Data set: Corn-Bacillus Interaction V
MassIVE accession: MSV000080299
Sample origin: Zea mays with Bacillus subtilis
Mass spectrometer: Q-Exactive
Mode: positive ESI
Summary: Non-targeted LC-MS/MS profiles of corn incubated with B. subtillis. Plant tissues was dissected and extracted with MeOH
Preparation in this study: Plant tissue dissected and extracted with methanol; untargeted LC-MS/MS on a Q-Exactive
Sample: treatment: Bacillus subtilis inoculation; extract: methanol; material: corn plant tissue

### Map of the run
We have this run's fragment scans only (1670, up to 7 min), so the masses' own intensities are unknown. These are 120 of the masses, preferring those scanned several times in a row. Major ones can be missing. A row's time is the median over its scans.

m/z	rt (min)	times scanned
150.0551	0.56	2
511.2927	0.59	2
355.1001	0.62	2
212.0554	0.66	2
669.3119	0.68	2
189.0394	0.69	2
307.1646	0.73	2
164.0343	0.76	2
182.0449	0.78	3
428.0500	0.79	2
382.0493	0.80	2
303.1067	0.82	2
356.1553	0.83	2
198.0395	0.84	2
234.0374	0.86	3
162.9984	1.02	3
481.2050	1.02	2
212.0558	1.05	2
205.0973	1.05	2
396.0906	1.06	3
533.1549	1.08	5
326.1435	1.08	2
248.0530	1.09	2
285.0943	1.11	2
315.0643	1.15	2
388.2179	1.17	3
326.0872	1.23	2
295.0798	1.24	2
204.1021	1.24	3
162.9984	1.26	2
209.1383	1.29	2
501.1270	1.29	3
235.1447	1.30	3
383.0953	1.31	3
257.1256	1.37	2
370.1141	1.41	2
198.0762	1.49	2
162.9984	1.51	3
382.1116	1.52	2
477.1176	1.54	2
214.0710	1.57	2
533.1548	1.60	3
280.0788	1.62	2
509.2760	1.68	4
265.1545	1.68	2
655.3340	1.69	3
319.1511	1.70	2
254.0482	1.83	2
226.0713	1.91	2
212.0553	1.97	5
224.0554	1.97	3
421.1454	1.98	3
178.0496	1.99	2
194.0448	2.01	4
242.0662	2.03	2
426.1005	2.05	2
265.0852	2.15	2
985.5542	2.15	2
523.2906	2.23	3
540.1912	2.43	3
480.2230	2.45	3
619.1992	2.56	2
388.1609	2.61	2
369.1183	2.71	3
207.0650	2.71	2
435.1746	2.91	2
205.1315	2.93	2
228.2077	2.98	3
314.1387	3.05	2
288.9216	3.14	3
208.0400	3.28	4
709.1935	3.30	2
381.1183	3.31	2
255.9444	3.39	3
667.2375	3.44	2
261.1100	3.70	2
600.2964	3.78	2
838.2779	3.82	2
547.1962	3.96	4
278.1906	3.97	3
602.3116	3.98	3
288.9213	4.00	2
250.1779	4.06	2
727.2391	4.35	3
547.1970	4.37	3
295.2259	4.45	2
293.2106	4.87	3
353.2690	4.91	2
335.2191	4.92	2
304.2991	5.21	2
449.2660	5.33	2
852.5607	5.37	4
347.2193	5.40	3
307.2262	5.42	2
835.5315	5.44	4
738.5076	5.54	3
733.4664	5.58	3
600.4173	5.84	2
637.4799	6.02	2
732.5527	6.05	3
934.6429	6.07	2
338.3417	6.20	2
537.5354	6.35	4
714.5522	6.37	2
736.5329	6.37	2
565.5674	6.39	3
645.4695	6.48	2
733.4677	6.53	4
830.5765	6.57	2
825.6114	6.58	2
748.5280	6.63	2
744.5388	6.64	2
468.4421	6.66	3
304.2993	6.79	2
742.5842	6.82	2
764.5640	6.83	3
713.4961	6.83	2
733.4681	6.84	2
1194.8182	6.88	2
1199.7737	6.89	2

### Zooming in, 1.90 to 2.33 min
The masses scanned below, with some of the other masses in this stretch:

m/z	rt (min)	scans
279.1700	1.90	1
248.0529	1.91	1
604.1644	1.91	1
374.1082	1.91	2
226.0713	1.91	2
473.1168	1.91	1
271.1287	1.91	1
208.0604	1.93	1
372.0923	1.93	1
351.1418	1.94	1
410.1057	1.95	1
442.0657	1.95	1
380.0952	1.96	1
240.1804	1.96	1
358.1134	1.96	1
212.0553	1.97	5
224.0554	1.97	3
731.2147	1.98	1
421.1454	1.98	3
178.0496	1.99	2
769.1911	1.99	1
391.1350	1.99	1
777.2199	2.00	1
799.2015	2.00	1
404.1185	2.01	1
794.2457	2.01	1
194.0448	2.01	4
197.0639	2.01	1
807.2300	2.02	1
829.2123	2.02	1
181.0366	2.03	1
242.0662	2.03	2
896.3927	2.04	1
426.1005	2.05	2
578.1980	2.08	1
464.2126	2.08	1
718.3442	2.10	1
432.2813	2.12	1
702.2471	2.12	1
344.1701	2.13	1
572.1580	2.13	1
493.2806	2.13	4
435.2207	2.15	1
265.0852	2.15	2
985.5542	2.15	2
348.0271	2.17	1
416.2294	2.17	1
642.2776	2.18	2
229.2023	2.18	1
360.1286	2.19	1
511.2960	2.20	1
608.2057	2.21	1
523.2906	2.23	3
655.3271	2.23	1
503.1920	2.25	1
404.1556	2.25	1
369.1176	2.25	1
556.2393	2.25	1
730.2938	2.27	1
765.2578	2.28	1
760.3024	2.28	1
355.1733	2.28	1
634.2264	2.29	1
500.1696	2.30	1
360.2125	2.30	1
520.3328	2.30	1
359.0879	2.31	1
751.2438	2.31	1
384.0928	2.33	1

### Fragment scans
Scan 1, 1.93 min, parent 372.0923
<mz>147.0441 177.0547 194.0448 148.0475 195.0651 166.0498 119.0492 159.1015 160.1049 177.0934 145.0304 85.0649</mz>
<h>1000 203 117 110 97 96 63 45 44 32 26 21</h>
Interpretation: Ion formula probably C15H18NO10+. Estimated probability 0.52.
Peak assignments:
- m/z 195.0651 C10H11O4+
- m/z 194.0448 C9H8NO4+
- m/z 177.0547 C10H9O3+
- m/z 166.0498 C8H8NO3+
- m/z 147.0441 C9H7O2+
- m/z 119.0492 C8H7O+

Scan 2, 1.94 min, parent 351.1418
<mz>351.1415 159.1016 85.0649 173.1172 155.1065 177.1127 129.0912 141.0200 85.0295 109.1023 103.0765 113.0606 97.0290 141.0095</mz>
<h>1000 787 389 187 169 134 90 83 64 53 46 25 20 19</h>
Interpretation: Ion formula probably C16H24NaO7+. Estimated probability 0.64.
Peak assignments:
- m/z 351.1415 C16H24NaO7+ (precursor)
- m/z 177.1127 C8H17O4+
- m/z 173.1172 C9H17O3+
- m/z 159.1016 C8H15O3+
- m/z 155.1065 C9H15O2+
- m/z 129.0912 C7H13O2+
- m/z 85.0649 C5H9O+

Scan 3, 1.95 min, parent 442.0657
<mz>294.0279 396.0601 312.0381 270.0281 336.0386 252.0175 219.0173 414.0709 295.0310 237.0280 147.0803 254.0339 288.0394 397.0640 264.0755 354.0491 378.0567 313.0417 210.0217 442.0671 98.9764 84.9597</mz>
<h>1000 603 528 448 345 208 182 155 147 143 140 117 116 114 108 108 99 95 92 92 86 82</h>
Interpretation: Losses from the precursor: CO to 414.0709, CH2O2 to 396.0601.

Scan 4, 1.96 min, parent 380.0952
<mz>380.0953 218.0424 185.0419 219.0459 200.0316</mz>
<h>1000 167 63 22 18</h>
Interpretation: [M+Na]+ of C15H19NO9; probably HMBOA + O-Hex, COc1ccc2c(c1)OC(OC1OC(CO)C(O)C(O)C1O)C(=O)N2 or a near isomer. Estimated probability 0.70.
Peak assignments:
- m/z 380.0953 C15H19NNaO9+ (precursor)
- m/z 218.0424 C9H9NNaO4+
- m/z 200.0316 C9H7NNaO3+
- m/z 185.0419 C6H10NaO5+

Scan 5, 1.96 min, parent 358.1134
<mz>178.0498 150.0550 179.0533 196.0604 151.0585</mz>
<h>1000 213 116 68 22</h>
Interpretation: Elutes with scan 4, and the two masses fit one molecule, C15H19NO9, as [M+Na]+ there and [M+H]+ here. [M+H]+ of C15H19NO9; probably HMBOA + O-Hex, COc1ccc2c(c1)OC(OC1OC(CO)C(O)C(O)C1O)C(=O)N2 or a near isomer. Estimated probability 0.75.
Peak assignments:
- m/z 196.0604 C9H10NO4+
- m/z 178.0498 C9H8NO3+
- m/z 150.0550 C8H8NO2+

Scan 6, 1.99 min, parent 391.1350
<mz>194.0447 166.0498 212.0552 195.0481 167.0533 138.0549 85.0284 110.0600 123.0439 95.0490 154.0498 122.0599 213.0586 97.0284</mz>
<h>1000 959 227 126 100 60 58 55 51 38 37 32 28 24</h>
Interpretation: DIMBOA + O-Hex, COc1ccc2c(c1)OC(OC1OC(CO)C(O)C(O)C1O)C(=O)N2O or a close isomer (C15H19NO10, [M+NH4]+). Estimated probability 0.90. Likely class: Organooxygen compounds.
Peak assignments:
- m/z 212.0552 C9H10NO5+
- m/z 194.0447 C9H8NO4+
- m/z 166.0498 C8H8NO3+
- m/z 138.0549 C7H8NO2+
- m/z 123.0439 C7H7O2+
- m/z 110.0600 C6H8NO+
- m/z 85.0284 C4H5O2+

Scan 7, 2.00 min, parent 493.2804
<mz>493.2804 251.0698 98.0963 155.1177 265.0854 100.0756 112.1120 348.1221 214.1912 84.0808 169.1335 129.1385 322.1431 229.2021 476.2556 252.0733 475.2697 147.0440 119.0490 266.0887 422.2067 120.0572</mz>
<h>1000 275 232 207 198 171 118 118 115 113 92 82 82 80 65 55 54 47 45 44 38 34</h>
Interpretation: C28H37N4O4+; most likely C28H36N4O4 as [M+H]+. No structure assigned. Estimated probability 0.99.
Peak assignments:
- m/z 493.2804 C28H37N4O4+ (precursor)
- m/z 476.2556 C28H34N3O4+ loss of NH3
- m/z 475.2697 C28H35N4O3+ loss of H2O
- m/z 422.2067 C24H28N3O4+ loss of C4H9N
- m/z 348.1221 C21H18NO4+
- m/z 322.1431 C20H20NO3+
- m/z 265.0854 C17H13O3+
- m/z 251.0698 C16H11O3+
- m/z 229.2021 C11H25N4O+
- m/z 214.1912 C11H24N3O+
- m/z 169.1335 C9H17N2O+
- m/z 155.1177 C8H15N2O+
- m/z 147.0440 C9H7O2+
- m/z 129.1385 C7H17N2+
- m/z 120.0572 C8H8O+•
- m/z 119.0490 C8H7O+
- m/z 112.1120 C7H14N+
- m/z 100.0756 C5H10NO+
- m/z 98.0963 C6H12N+
- m/z 84.0808 C5H10N+
Candidates for C28H36N4O4 [M+H]+, with the chance of each:
- O=C1C2c3cc(ccc3OC2c2ccc(O)cc2)C2CC(O)=NCCCN1CCCCNCCCN2 (28%)
- O=C1CC2NCCCNCCCCN(CCCN1)C(=O)C=Cc1ccc(O)c(c1)Oc1ccc2cc1 (17%)
- O=C1CC2NCCCCNCCCN(CCCN1)C(=O)C1c3cc2ccc3OC1c1ccc(O)cc1 (5%)
- O=C1CC2NCCCNCCCCN(CCCN1)C(=O)C1c3c(cccc32)OC1c1ccc(O)cc1 (4%)
- none of these (46%)

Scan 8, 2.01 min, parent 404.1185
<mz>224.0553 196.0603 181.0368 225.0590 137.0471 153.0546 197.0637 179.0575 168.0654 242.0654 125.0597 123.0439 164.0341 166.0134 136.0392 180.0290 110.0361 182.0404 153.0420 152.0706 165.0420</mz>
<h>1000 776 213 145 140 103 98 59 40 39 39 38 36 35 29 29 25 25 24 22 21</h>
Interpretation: Tentatively COc1ccc2c(c1OC)OC(OC1OC(CO)C(O)C(O)C1O)C(=O)N2O or a related isomer (C16H21NO11, [M+H]+). Estimated probability 0.58. Likely class: Organooxygen compounds.
Peak assignments:
- m/z 224.0553 C10H10NO5+
- m/z 196.0603 C9H10NO4+
- m/z 181.0368 C8H7NO4+•
- m/z 153.0546 C8H9O3+
- m/z 137.0471 C7H7NO2+•

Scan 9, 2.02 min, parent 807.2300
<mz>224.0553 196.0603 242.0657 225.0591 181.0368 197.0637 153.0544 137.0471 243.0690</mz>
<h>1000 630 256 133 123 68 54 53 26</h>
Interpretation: Comes out with scan 8, and the two masses fit one molecule, C16H21NO11, as [M+H]+ there and [2M+H]+ here. So this ion is probably C32H43N2O22+.
Peak assignments:
- m/z 242.0657 C10H12NO6+
- m/z 224.0553 C10H10NO5+
- m/z 196.0603 C9H10NO4+
- m/z 181.0368 C8H7NO4+•
- m/z 153.0544 C8H9O3+

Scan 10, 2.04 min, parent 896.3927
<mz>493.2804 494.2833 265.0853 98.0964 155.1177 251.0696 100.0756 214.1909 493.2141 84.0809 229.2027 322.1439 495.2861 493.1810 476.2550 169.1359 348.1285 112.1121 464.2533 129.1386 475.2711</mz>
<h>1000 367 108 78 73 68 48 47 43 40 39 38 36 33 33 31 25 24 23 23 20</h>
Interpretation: Low-mass fragments fit 155.1177 C8H15N2O+, 98.0964 C6H12N+.

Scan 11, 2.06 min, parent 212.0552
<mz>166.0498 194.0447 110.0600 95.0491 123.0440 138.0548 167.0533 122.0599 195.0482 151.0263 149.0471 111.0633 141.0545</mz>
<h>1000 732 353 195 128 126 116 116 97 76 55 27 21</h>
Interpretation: The ion is C9H10NO5+. Estimated probability 1.00. Likely class: Benzoxazines.
Peak assignments:
- m/z 194.0447 C9H8NO4+ loss of H2O
- m/z 166.0498 C8H8NO3+ loss of CH2O2
- m/z 138.0548 C7H8NO2+ loss of C2H2O3
- m/z 123.0440 C7H7O2+ loss of C2H3NO3
- m/z 122.0599 C7H8NO+ loss of C2H2O4
- m/z 110.0600 C6H8NO+
- m/z 95.0491 C6H7O+

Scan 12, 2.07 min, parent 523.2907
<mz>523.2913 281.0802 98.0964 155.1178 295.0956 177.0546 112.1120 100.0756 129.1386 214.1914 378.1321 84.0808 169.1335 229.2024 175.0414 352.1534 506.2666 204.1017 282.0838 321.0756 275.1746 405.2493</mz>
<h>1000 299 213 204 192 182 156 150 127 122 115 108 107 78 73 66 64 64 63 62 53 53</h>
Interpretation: C29H39N4O5+; most likely C29H38N4O5 as [M+H]+. No structure assigned. Estimated probability 0.93.
Peak assignments:
- m/z 523.2913 C29H39N4O5+ (precursor)
- m/z 506.2666 C29H36N3O5+ loss of NH3
- m/z 405.2493 C21H33N4O4+
- m/z 352.1534 C21H22NO4+
- m/z 321.0756 C19H13O5+
- m/z 295.0956 C18H15O4+
- m/z 281.0802 C17H13O4+
- m/z 275.1746 C16H23N2O2+
- m/z 229.2024 C11H25N4O+
- m/z 214.1914 C11H24N3O+
- m/z 204.1017 C12H14NO2+
- m/z 177.0546 C10H9O3+
- m/z 169.1335 C9H17N2O+
- m/z 155.1178 C8H15N2O+
- m/z 129.1386 C7H17N2+
- m/z 112.1120 C7H14N+
- m/z 100.0756 C5H10NO+
- m/z 98.0964 C6H12N+
- m/z 84.0808 C5H10N+
Candidates for C29H38N4O5 [M+H]+, with the chance of each:
- Ephedradine B, COc1cc(C2Oc3ccc4cc3C2C(=O)N2CCCCNCCCNC4CC(O)=NCCC2)ccc1O (20%)
- COc1cc2cc3c1OC(c1ccc(O)cc1)C3C(=O)N1CCCCNCCCNC2CC(=O)NCCC1 (4%)
- none of these (76%)

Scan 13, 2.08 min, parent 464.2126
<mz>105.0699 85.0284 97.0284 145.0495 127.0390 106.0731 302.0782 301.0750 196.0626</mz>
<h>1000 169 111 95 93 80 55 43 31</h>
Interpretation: C20H34NO11+; most likely C20H30O11 as [M+NH4]+. No structure assigned. Estimated probability 0.98. Likely class: Organooxygen compounds.
Peak assignments:
- m/z 145.0495 C6H9O4+
- m/z 127.0390 C6H7O3+
- m/z 105.0699 C8H9+
- m/z 97.0284 C5H5O2+
- m/z 85.0284 C4H5O2+
Candidates for C20H30O11 [M+NH4]+, with the chance of each:
- CC(OC1OC(COC2OC(CO)C(O)C(O)C2O)C(O)C(O)C1O)c1ccccc1 (10%)
- none of these (90%)

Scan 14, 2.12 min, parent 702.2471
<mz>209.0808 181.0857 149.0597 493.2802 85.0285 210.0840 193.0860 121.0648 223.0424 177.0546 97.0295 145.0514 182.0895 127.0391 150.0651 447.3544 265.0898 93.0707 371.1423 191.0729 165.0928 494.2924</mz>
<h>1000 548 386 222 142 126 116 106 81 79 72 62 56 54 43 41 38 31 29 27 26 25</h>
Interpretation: Low-mass fragments fit 127.0391 C6H7O3+, 121.0648 C8H9O+, 85.0285 C4H5O2+.

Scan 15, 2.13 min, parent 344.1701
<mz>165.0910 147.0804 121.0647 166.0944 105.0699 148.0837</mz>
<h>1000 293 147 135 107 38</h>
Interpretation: C16H26NO7+; most likely C16H22O7 as [M+NH4]+. No structure assigned. Estimated probability 0.99.
Peak assignments:
- m/z 165.0910 C10H13O2+
- m/z 147.0804 C10H11O+
- m/z 121.0647 C8H9O+
- m/z 105.0699 C8H9+

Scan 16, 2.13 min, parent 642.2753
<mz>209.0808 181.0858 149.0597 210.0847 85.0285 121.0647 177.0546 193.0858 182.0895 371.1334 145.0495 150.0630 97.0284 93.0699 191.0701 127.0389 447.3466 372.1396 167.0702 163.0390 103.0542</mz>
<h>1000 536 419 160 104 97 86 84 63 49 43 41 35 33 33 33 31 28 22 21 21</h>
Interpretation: C30H44NO14+; most likely C30H40O14 as [M+NH4]+. No structure assigned. Estimated probability 0.99.
Peak assignments:
- m/z 371.1334 C17H23O9+
- m/z 209.0808 C11H13O4+
- m/z 193.0858 C11H13O3+
- m/z 181.0858 C10H13O3+
- m/z 177.0546 C10H9O3+
- m/z 149.0597 C9H9O2+
- m/z 145.0495 C6H9O4+
- m/z 121.0647 C8H9O+
- m/z 85.0285 C4H5O2+

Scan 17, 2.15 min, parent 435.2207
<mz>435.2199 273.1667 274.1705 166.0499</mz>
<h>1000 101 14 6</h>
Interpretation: C18H36NaO10+; most likely C18H36O10 as [M+Na]+. No structure assigned. Estimated probability 0.98.
Peak assignments:
- m/z 435.2199 C18H36NaO10+ (precursor)
- m/z 273.1667 C12H26NaO5+

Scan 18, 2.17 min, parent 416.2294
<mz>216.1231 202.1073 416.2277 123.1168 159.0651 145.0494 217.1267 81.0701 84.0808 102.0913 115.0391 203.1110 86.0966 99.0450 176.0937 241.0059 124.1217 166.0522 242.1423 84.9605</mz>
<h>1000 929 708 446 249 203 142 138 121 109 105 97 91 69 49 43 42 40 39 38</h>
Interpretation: C20H34NO8+; most likely C20H33NO8 as [M+H]+. No structure assigned. Estimated probability 0.95.
Peak assignments:
- m/z 416.2277 C20H34NO8+ (precursor)
- m/z 216.1231 C10H18NO4+
- m/z 202.1073 C9H16NO4+
- m/z 159.0651 C7H11O4+
- m/z 145.0494 C6H9O4+
- m/z 123.1168 C9H15+
- m/z 115.0391 C5H7O3+
- m/z 102.0913 C5H12NO+
- m/z 99.0450 C5H7O2+
- m/z 86.0966 C5H12N+
- m/z 84.0808 C5H10N+
- m/z 81.0701 C6H9+

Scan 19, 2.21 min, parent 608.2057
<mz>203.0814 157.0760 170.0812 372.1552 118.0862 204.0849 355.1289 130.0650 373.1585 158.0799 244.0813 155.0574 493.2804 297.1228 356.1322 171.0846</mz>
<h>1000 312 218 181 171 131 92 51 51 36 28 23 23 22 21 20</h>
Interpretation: Low-mass fragments fit 170.0812 C8H12NO3+, 157.0760 C10H9N2+, 130.0650 C9H8N+, 118.0862 C5H12NO2+. Formula candidates: C31H34N3O8S+, score 0.08.

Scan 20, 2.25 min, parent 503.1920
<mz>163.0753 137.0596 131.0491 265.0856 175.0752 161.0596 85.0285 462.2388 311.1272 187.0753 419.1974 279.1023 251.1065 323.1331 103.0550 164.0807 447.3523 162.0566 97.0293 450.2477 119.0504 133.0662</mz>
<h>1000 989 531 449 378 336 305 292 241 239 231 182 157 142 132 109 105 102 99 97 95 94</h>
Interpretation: The ion is C26H31O10+. Estimated probability 0.99.
Peak assignments:
- m/z 323.1331 C13H23O9+
- m/z 311.1272 C19H19O4+
- m/z 279.1023 C18H15O3+
- m/z 265.0856 C17H13O3+
- m/z 251.1065 C17H15O2+
- m/z 187.0753 C12H11O2+
- m/z 175.0752 C11H11O2+
- m/z 163.0753 C10H11O2+
- m/z 161.0596 C10H9O2+
- m/z 137.0596 C8H9O2+
- m/z 131.0491 C9H7O+
- m/z 103.0550 C8H7+
- m/z 97.0293 C5H5O2+
- m/z 85.0285 C4H5O2+

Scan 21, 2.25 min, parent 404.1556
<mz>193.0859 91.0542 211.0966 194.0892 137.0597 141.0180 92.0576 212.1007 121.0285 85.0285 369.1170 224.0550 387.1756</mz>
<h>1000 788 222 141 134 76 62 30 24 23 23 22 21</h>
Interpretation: C17H26NO10+; most likely C17H22O10 as [M+NH4]+. No structure assigned. Estimated probability 0.99. Likely class: Organooxygen compounds.
Peak assignments:
- m/z 211.0966 C11H15O4+
- m/z 193.0859 C11H13O3+
- m/z 141.0180 C6H5O4+
- m/z 137.0597 C8H9O2+
- m/z 91.0542 C7H7+
Candidates for C17H22O10 [M+NH4]+, with the chance of each:
- O=C(Cc1ccccc1)OCC(CO)OC1OC(C(=O)O)C(O)C(O)C1O (in silico) (7%)
- O=C(Cc1ccccc1)OCC(O)COC1OC(C(=O)O)C(O)C(O)C1O (in silico) (4%)
- none of these (89%)

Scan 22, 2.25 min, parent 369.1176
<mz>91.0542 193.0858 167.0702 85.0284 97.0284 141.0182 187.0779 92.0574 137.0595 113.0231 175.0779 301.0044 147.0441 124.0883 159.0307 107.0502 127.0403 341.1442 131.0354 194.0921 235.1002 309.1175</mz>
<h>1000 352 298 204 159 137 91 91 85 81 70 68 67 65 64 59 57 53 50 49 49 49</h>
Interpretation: Comes out with scan 21, and together they fit one molecule, C17H22O10, as [M+NH4]+ there and [M+H-H2O]+ here. So this ion is probably C17H21O9+.
Peak assignments:
- m/z 193.0858 C11H13O3+
- m/z 167.0702 C9H11O3+
- m/z 147.0441 C9H7O2+
- m/z 141.0182 C6H5O4+
- m/z 137.0595 C8H9O2+
- m/z 113.0231 C5H5O3+
- m/z 97.0284 C5H5O2+
- m/z 91.0542 C7H7+
- m/z 85.0284 C4H5O2+

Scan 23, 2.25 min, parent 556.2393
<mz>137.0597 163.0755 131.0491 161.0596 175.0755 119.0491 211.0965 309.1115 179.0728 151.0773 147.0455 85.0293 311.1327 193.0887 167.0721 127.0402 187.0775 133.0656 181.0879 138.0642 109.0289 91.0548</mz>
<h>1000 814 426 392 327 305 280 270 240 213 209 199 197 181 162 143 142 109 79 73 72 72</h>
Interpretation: The ion is C26H38NO12+. Estimated probability 1.00.
Peak assignments:
- m/z 311.1327 C12H23O9+
- m/z 211.0965 C11H15O4+
- m/z 193.0887 C14H11N+•
- m/z 179.0728 C13H9N+•
- m/z 175.0755 C11H11O2+
- m/z 167.0721 C12H9N+•
- m/z 163.0755 C10H11O2+
- m/z 161.0596 C10H9O2+
- m/z 137.0597 C8H9O2+
- m/z 133.0656 C9H9O+
- m/z 131.0491 C9H7O+
- m/z 119.0491 C8H7O+
- m/z 109.0289 C6H5O2+
- m/z 91.0548 C7H7+
- m/z 85.0293 C4H5O2+

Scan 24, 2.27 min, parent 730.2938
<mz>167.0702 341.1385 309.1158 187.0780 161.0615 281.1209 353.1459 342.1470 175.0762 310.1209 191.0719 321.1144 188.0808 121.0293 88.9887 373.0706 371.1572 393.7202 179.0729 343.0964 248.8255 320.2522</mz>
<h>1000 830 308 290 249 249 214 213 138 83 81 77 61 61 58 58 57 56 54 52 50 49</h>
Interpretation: The ion is C33H48NO17+. Estimated probability 1.00. Likely class: 2-arylbenzofuran flavonoids.
Peak assignments:
- m/z 373.0706 C22H13O6+
- m/z 353.1459 C17H23NO7+•
- m/z 343.0964 C22H15O4+
- m/z 342.1470 C20H22O5+•
- m/z 341.1385 C20H21O5+
- m/z 309.1158 C22H15NO+•
- m/z 281.1209 C21H15N+•
- m/z 175.0762 C11H11O2+
- m/z 167.0702 C9H11O3+
- m/z 121.0293 C7H5O2+

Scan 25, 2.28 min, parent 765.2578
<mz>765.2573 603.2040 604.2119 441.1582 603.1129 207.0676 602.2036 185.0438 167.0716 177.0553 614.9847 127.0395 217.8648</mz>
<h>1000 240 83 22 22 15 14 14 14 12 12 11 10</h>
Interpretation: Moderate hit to Eleutheroside E, COc1cc(C2OCC3C(c4cc(OC)c(OC5OC(CO)C(O)C(O)C5O)c(OC)c4)OCC23)cc(OC)c1OC1OC(CO)C(O)C(O)C1O; C34H46O18 as [M+Na]+. The formula is firmer than the structure. Belongs to Lignans, neolignans and related compounds > Lignan glycosides.
Peak assignments:
- m/z 765.2573 C34H46NaO18+ (precursor)
- m/z 604.2119 C28H37NaO13+•
- m/z 603.2040 C28H36NaO13+
- m/z 185.0438 C8H9O5+

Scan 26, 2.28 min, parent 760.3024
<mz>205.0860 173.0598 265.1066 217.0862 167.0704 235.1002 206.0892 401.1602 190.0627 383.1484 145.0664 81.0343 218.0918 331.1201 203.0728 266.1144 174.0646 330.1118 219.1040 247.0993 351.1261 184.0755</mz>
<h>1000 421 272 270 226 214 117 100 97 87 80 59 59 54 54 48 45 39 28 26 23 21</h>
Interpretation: Comes out with scan 25, and together they fit one molecule, C34H46O18, as [M+Na]+ there and [M+NH4]+ here. Neutral formula C34H46O18 ([M+NH4]+); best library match Eleutheroside E, SMILES COc1cc(C2OCC3C(c4cc(OC)c(OC5OC(CO)C(O)C(O)C5O)c(OC)c4)OCC23)cc(OC)c1OC1OC(CO)C(O)C(O)C1O. A positional isomer or stereoisomer could give the same spectrum. Compound class: Lignan glycosides.
Peak assignments:
- m/z 401.1602 C22H25O7+
- m/z 383.1484 C22H23O6+
- m/z 330.1118 C21H16NO3+
- m/z 265.1066 C14H17O5+
- m/z 235.1002 C16H13NO+•
- m/z 217.0862 C13H13O3+
- m/z 205.0860 C12H13O3+
- m/z 173.0598 C11H9O2+
- m/z 167.0704 C9H11O3+
- m/z 81.0343 C5H5O+

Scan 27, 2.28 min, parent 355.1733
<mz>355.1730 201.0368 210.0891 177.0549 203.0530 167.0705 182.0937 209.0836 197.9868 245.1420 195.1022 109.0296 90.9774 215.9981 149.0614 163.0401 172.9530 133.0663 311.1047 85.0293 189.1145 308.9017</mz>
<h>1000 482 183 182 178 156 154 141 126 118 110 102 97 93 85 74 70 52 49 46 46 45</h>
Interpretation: C16H28NaO7+; most likely C16H28O7 as [M+Na]+. No structure assigned. A better scan would help confirm this. Estimated probability 0.88.
Peak assignments:
- m/z 355.1730 C16H28NaO7+ (precursor)
- m/z 203.0530 C6H12NaO6+
- m/z 201.0368 C6H10NaO6+
- m/z 195.1022 C11H15O3+
- m/z 182.0937 C10H14O3+•
- m/z 177.0549 C10H9O3+
- m/z 167.0705 C9H11O3+
- m/z 85.0293 C4H5O2+

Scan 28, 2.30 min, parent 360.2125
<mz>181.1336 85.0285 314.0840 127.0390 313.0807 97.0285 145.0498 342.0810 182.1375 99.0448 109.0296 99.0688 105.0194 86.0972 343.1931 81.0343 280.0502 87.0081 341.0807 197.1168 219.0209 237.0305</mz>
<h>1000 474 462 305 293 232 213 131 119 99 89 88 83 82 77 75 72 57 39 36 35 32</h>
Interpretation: Ion formula probably C16H30N3O6+. Estimated probability 0.59.
Peak assignments:
- m/z 181.1336 C10H17N2O+
- m/z 145.0498 C6H9O4+
- m/z 127.0390 C6H7O3+
- m/z 99.0448 C5H7O2+
- m/z 97.0285 C5H5O2+
- m/z 87.0081 C3H3O3+
- m/z 86.0972 C5H12N+
- m/z 85.0285 C4H5O2+
- m/z 81.0343 C5H5O+

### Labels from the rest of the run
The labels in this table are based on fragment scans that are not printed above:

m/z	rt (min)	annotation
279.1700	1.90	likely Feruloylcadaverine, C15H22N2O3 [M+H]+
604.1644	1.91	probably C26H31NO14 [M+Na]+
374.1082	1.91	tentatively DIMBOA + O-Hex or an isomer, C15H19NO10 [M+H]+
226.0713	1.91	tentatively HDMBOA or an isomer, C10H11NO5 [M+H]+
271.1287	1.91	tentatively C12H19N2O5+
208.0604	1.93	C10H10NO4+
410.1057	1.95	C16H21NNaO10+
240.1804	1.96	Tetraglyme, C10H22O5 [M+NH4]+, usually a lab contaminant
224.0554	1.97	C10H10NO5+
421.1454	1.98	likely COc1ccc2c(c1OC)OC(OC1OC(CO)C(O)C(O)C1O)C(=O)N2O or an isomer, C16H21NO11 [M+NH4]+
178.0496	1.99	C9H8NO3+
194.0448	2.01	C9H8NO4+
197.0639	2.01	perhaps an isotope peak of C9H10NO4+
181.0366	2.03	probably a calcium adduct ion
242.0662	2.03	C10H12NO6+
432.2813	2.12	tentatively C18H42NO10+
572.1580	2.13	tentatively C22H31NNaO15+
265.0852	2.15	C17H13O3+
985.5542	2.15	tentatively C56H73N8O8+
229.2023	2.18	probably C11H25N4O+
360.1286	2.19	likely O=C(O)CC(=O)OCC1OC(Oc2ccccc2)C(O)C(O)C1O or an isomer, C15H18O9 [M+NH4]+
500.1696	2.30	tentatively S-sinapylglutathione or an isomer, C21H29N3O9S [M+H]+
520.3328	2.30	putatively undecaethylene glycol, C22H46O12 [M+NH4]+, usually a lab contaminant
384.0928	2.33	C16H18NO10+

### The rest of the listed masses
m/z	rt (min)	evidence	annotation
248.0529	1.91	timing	probably [M+Na]+ of the molecule that gives 226.0713 (tentatively HDMBOA or an isomer)
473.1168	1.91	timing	probably [2M+Na]+ of the molecule that gives 226.0713 (tentatively HDMBOA or an isomer)
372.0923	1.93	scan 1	tentatively C15H18NO10+
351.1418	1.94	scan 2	tentatively C16H24NaO7+
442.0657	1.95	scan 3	no label
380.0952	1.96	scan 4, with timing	probably [M+Na]+ of the molecule that gives 358.1134 (likely HMBOA + O-Hex or an isomer)
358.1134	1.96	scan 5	likely HMBOA + O-Hex or an isomer, C15H19NO9 [M+H]+
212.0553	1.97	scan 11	C9H10NO5+
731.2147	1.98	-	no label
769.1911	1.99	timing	probably [2M+Na]+ of the molecule that gives 391.1350 (DIMBOA + O-Hex or an isomer)
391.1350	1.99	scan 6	DIMBOA + O-Hex or an isomer, C15H19NO10 [M+NH4]+
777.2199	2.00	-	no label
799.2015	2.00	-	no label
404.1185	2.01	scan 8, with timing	probably [M+H]+ of the molecule that gives 421.1454 (C16H21NO11)
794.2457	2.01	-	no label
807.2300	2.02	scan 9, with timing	probably [2M+H]+ of the molecule that gives 421.1454 (C16H21NO11)
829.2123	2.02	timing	probably [2M+Na]+ of the molecule that gives 421.1454 (C16H21NO11)
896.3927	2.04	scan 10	no label
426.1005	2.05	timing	probably [M+Na]+ of the molecule that gives 421.1454 (C16H21NO11)
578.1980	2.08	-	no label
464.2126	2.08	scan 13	probably C20H30O11 [M+NH4]+
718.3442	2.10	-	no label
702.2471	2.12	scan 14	no label
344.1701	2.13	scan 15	probably C16H22O7 [M+NH4]+
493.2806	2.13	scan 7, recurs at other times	probably C28H36N4O4 [M+H]+ (perhaps background, or a peak's tail)
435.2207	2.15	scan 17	probably C18H36O10 [M+Na]+
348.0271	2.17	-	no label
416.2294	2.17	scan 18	probably C20H33NO8 [M+H]+
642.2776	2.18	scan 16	probably C30H40O14 [M+NH4]+
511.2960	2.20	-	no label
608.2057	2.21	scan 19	no label
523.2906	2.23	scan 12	probably C29H38N4O5 [M+H]+
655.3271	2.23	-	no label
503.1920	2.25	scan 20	C26H31O10+
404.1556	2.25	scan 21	probably C17H22O10 [M+NH4]+
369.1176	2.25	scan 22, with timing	probably [M+H-H2O]+ of the molecule that gives 404.1556 (C17H22O10)
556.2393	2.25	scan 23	C26H38NO12+
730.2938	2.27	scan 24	C33H48NO17+
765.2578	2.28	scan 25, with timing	probably [M+Na]+ of the molecule that gives 760.3024 (putatively Eleutheroside E or an isomer)
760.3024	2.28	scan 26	putatively Eleutheroside E or an isomer, C34H46O18 [M+NH4]+
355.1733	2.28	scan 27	probably C16H28O7 [M+Na]+
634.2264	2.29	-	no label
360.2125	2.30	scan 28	tentatively C16H30N3O6+
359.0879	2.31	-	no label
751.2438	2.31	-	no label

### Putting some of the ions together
- At 1.91 min, 3 masses probably come from one molecule, tentatively HDMBOA or an isomer (C10H11NO5): 226.0713 [M+H]+, 248.0529 [M+Na]+ and 473.1168 [2M+Na]+.
- At 1.96 min, 2 masses probably come from one molecule, likely HMBOA + O-Hex or an isomer (C15H19NO9): 358.1134 [M+H]+ and 380.0952 [M+Na]+.
- At 1.98 min, 5 masses probably come from one molecule, likely COc1ccc2c(c1OC)OC(OC1OC(CO)C(O)C(O)C1O)C(=O)N2O or an isomer (C16H21NO11): 421.1454 [M+NH4]+, 404.1185 [M+H]+, 426.1005 [M+Na]+, 807.2300 [2M+H]+ and 829.2123 [2M+Na]+.
- At 1.99 min, 2 masses probably come from one molecule, DIMBOA + O-Hex or an isomer (C15H19NO10): 391.1350 [M+NH4]+ and 769.1911 [2M+Na]+.
- At 2.25 min, 2 masses probably come from one molecule, C17H22O10: 404.1556 [M+NH4]+ and 369.1176 [M+H-H2O]+.
- At 2.28 min, 2 masses probably come from one molecule, putatively Eleutheroside E or an isomer (C34H46O18): 760.3024 [M+NH4]+ and 765.2578 [M+Na]+.